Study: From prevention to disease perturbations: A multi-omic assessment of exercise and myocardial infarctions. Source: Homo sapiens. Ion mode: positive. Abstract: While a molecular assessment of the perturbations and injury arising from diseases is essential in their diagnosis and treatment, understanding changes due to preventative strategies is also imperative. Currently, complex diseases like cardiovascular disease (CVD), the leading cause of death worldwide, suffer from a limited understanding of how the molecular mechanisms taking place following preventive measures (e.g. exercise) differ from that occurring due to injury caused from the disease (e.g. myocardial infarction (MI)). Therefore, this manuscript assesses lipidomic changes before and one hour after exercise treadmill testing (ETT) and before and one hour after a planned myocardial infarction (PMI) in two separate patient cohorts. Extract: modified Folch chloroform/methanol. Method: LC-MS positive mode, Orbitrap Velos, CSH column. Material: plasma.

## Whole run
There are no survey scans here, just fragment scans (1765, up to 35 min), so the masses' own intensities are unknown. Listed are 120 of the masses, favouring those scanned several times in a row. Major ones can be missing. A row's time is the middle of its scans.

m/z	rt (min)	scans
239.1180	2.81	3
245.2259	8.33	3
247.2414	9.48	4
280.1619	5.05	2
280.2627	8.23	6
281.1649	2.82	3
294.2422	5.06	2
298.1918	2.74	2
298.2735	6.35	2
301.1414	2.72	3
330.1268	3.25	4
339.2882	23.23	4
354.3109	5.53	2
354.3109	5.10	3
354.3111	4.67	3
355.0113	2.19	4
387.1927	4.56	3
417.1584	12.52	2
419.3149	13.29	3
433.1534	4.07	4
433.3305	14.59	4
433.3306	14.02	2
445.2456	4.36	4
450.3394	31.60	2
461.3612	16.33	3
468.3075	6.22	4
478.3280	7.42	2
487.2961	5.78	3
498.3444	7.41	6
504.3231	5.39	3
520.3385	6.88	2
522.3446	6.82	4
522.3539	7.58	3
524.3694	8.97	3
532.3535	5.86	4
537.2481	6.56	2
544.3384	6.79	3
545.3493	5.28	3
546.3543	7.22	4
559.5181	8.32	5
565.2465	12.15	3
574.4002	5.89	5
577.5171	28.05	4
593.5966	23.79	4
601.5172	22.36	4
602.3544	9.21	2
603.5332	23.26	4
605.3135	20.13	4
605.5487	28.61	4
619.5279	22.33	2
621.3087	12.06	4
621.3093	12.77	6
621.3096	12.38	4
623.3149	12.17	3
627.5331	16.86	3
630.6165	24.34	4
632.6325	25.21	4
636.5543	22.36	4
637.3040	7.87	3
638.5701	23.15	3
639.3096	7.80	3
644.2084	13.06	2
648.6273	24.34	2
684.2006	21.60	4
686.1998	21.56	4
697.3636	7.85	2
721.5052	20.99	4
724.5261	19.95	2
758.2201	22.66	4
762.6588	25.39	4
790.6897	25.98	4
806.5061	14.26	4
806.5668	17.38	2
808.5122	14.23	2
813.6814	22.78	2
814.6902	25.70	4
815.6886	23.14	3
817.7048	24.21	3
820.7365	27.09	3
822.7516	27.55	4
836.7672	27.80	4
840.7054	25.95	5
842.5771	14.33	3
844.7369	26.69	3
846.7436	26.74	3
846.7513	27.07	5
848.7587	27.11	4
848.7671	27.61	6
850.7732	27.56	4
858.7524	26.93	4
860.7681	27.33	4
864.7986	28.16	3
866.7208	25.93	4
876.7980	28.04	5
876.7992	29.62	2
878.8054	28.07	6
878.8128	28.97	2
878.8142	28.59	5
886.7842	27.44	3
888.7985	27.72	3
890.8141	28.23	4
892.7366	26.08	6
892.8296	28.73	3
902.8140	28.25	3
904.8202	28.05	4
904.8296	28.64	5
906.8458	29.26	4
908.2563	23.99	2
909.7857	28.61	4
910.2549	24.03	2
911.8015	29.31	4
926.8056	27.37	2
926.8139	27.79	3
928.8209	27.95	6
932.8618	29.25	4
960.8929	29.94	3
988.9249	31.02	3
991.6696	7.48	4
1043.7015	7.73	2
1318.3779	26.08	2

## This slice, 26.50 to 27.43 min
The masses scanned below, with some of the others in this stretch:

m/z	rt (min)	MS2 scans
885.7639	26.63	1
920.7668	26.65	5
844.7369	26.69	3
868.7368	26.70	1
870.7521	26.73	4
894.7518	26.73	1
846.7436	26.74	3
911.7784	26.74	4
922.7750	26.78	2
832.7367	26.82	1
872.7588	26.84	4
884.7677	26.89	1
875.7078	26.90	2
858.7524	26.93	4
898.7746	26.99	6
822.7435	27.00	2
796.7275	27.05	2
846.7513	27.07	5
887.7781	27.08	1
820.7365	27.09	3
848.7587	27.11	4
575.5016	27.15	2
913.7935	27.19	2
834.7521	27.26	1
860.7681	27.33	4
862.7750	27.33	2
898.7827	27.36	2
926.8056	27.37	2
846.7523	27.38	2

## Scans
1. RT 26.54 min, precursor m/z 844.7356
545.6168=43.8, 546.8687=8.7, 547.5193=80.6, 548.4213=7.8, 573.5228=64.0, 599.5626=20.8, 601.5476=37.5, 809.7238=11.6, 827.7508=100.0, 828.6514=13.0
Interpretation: Composition C53H98NO6+; not identified further. A better scan would help confirm this.

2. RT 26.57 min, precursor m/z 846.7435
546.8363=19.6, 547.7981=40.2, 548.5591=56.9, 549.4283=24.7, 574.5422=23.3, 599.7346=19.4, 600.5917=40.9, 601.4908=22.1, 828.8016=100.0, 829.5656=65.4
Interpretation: Ion formula probably C53H98NO6+. The selected precursor is its M+2 isotope peak.

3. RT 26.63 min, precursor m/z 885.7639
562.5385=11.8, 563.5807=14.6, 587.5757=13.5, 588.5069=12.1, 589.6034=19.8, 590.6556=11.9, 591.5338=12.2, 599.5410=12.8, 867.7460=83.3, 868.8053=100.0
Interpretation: Ion formula probably C55H101N2O6+. Another ion of the same compound would help confirm this.

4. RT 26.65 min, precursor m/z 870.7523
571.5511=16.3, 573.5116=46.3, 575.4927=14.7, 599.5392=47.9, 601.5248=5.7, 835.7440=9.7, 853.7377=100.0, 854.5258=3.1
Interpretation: Ion formula probably C55H100NO6+.
Annotated peaks:
- m/z 573.5116 C37H67NO3+•
- m/z 575.4927 C36H65NO4+•
- m/z 599.5392 C40H71O3+

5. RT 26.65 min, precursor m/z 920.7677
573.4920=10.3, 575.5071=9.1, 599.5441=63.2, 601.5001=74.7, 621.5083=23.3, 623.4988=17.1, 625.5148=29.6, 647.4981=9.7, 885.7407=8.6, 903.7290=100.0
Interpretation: Ion formula probably C59H102NO6+. A better scan would help confirm this.

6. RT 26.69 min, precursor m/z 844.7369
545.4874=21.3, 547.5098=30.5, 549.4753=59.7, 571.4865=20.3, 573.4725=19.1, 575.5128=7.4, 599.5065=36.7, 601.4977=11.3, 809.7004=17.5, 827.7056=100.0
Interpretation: Composition C53H98NO6+; not identified further.

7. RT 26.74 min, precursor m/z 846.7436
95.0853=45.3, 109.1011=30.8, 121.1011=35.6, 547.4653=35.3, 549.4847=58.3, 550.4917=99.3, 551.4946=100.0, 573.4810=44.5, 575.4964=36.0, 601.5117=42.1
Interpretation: Composition C53H98NO6+; not identified further. The selected precursor is its M+2 isotope peak.

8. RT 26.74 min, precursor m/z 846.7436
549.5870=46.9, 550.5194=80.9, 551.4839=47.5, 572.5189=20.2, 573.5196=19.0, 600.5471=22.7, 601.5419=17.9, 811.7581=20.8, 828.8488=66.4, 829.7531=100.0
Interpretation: Composition C53H98NO6+; not identified further. The selected precursor is its M+2 isotope peak.

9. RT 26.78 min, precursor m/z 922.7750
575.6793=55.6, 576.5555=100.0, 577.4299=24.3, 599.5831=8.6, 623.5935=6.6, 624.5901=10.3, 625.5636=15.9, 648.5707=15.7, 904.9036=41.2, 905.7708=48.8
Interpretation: Composition C59H102NO6+; not identified further. The selected precursor is its M+2 isotope peak.

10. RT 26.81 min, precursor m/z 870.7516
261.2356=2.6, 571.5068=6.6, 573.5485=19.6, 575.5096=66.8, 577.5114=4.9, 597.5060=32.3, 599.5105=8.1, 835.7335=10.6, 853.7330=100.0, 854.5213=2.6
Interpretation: Composition C55H100NO6+; not identified further.

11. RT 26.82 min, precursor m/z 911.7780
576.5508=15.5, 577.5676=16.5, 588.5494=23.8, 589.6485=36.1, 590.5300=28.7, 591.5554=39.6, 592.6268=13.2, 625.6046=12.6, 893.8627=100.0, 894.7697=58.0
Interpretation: Ion formula probably C57H103N2O6+. Another ion of the same compound would help confirm this.

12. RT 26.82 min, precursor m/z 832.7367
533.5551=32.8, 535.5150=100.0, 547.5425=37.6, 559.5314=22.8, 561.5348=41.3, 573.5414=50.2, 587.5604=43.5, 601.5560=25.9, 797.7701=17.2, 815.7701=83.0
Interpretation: Ion formula probably C52H98NO6+.

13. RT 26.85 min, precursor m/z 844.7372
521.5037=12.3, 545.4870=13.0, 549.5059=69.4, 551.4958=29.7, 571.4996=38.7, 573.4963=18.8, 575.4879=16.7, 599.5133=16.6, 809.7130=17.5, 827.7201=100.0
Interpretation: Composition C53H98NO6+; not identified further. A better scan would help confirm this.

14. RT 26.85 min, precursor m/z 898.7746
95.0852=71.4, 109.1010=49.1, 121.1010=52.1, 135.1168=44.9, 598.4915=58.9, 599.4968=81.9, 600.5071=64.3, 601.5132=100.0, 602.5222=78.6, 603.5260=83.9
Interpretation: Composition C57H102NO6+; not identified further. Class: Glycerolipids. The selected precursor is its M+2 isotope peak.

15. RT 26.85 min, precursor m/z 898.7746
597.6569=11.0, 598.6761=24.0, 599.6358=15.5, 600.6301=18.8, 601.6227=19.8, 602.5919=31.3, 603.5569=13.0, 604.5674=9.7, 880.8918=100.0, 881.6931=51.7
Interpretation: Composition C57H102NO6+; not identified further. The selected precursor is its M+2 isotope peak.

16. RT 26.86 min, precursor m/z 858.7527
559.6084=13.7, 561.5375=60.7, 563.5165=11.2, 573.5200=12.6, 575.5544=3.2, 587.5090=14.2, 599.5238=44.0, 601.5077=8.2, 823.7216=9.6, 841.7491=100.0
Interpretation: Composition C54H100NO6+; not identified further. Class: Glycerolipids. A better scan would help confirm this.
Annotated peaks:
- m/z 599.5238 C36H71O6+
- m/z 841.7491 C54H99NO5+•

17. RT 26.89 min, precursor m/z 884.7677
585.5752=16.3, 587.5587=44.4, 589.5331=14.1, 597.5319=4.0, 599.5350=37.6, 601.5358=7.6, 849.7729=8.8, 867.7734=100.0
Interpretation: Ion formula probably C56H102NO6+. A better scan would help confirm this.

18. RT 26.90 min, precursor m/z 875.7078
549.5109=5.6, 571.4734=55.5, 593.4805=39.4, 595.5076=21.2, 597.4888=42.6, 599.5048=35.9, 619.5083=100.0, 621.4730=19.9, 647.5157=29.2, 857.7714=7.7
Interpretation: Ion C55H96NaO6+, likely [M+Na]+ of C55H96O6; structure open. Class: Glycerolipids. A better scan would help confirm this.
Annotated peaks:
- m/z 571.4734 C37H63O4+
- m/z 597.4888 C39H65O4+
- m/z 599.5048 C39H67O4+
- m/z 619.5083 C42H67O3+

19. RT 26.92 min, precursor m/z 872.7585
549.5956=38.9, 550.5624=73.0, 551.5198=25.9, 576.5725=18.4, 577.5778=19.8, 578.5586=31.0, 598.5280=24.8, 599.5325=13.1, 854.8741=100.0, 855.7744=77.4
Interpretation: Composition C55H100NO6+; not identified further. The selected precursor is its M+2 isotope peak.

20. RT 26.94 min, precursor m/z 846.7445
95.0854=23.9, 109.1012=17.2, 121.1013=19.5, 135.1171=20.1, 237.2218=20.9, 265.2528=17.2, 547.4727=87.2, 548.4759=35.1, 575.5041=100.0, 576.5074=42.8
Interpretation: Ion formula probably C53H98NO6+.

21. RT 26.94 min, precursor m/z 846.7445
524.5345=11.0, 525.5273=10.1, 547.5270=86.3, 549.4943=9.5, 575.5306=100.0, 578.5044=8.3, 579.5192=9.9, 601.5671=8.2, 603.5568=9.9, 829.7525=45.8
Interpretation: Composition C53H98NO6+; not identified further. The selected precursor is its M+2 isotope peak.

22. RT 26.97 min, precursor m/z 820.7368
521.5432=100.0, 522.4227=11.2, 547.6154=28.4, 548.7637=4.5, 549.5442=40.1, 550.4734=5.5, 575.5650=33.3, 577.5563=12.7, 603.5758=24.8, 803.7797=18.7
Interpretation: Composition C51H98NO6+; not identified further. A better scan would help confirm this.

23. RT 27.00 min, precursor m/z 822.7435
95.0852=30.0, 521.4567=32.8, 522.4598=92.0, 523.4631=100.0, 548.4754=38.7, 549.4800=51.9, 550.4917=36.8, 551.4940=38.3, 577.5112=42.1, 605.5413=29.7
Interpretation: Composition C51H98NO6+; not identified further. The selected precursor is its M+2 isotope peak.

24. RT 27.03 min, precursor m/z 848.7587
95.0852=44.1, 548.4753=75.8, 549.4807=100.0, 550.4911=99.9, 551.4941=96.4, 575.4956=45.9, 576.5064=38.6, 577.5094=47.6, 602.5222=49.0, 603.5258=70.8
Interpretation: Composition C53H100NO6+; not identified further. The selected precursor is its M+2 isotope peak.

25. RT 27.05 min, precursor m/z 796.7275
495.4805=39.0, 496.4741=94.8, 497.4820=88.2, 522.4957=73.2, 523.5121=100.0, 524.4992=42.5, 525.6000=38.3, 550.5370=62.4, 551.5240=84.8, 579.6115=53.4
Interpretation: Ion formula probably C49H96NO6+. The selected precursor is its M+2 isotope peak.

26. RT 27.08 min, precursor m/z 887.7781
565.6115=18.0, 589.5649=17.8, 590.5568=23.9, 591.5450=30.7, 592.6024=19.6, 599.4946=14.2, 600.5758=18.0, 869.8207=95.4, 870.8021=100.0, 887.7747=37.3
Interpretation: Ion formula probably C55H103N2O6+. Another ion of the same compound would help confirm this.

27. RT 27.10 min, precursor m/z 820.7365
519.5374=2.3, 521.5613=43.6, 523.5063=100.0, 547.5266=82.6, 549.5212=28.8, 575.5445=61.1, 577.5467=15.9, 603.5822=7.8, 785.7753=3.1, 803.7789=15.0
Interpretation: Composition C51H98NO6+; not identified further. A better scan would help confirm this.

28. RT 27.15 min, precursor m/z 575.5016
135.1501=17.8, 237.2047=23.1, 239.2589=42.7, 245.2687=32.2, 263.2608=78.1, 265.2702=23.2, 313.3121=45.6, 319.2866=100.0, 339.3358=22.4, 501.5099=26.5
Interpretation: Composition C37H67O4+; not identified further. A better scan would help confirm this.

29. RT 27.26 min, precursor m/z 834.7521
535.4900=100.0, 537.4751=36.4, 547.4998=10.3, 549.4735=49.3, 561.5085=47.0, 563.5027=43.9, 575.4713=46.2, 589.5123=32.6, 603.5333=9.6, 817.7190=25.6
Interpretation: Composition C52H100NO6+; not identified further. A better scan would help confirm this.

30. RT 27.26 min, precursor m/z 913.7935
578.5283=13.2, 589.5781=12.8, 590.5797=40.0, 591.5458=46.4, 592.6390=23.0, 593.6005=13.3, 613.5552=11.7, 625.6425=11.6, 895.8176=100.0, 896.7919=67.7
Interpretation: Ion formula probably C57H105N2O6+. Another ion of the same compound would help confirm this.
Annotated peaks:
- m/z 578.5283 C40H68NO+
- m/z 590.5797 C43H74+•
- m/z 591.5458 C37H71N2O3+
- m/z 592.6390 C40H82NO+
- m/z 593.6005 C43H77+
- m/z 613.5552 C41H73O3+
- m/z 896.7919 C57H104N2O5+•

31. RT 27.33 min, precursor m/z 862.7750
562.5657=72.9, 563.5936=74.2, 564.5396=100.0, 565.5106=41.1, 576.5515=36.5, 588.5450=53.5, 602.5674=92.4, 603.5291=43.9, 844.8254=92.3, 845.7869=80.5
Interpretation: Ion formula probably C54H102NO6+. The selected precursor is its M+2 isotope peak.

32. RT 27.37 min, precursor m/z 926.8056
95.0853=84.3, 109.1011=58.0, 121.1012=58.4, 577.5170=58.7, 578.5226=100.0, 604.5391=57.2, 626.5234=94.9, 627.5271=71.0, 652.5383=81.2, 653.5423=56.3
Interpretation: Composition C59H106NO6+; not identified further. Class: Glycerolipids. The selected precursor is its M+2 isotope peak.

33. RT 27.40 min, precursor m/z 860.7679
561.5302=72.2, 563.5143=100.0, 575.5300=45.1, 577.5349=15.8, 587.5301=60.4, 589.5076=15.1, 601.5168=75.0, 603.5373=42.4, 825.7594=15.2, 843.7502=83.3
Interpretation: Composition C54H102NO6+; not identified further.

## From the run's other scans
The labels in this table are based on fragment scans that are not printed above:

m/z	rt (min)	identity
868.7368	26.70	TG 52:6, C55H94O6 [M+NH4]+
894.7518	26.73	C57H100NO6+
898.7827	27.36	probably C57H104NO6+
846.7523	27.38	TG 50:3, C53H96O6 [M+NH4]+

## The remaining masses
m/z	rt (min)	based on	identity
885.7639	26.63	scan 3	tentatively C55H101N2O6+
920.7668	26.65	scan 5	tentatively C59H102NO6+
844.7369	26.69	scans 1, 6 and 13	probably C53H98NO6+
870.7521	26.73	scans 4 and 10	tentatively C55H100NO6+
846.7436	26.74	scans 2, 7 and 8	perhaps an isotope peak of C53H98NO6+
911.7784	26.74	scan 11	tentatively C57H103N2O6+
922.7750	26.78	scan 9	perhaps an isotope peak of C59H102NO6+
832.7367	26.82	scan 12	tentatively C52H98NO6+
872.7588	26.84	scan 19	perhaps an isotope peak of C55H100NO6+
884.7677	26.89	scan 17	tentatively C56H102NO6+
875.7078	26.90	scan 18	probably C55H96O6 [M+Na]+
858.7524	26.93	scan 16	probably C54H100NO6+
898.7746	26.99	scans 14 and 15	perhaps an isotope peak of C57H102NO6+
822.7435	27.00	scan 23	perhaps an isotope peak of C51H98NO6+
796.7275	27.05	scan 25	perhaps an isotope peak of C49H96NO6+
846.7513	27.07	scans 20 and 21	perhaps an isotope peak of C53H98NO6+
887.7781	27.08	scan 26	tentatively C55H103N2O6+
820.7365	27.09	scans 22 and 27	probably C51H98NO6+
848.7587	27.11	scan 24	perhaps an isotope peak of C53H100NO6+
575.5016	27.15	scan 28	probably C37H67O4+
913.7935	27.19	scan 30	tentatively C57H105N2O6+
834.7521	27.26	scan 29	probably C52H100NO6+
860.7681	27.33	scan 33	probably C54H102NO6+
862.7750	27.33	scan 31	perhaps an isotope peak of C54H102NO6+
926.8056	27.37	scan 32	perhaps an isotope peak of C59H106NO6+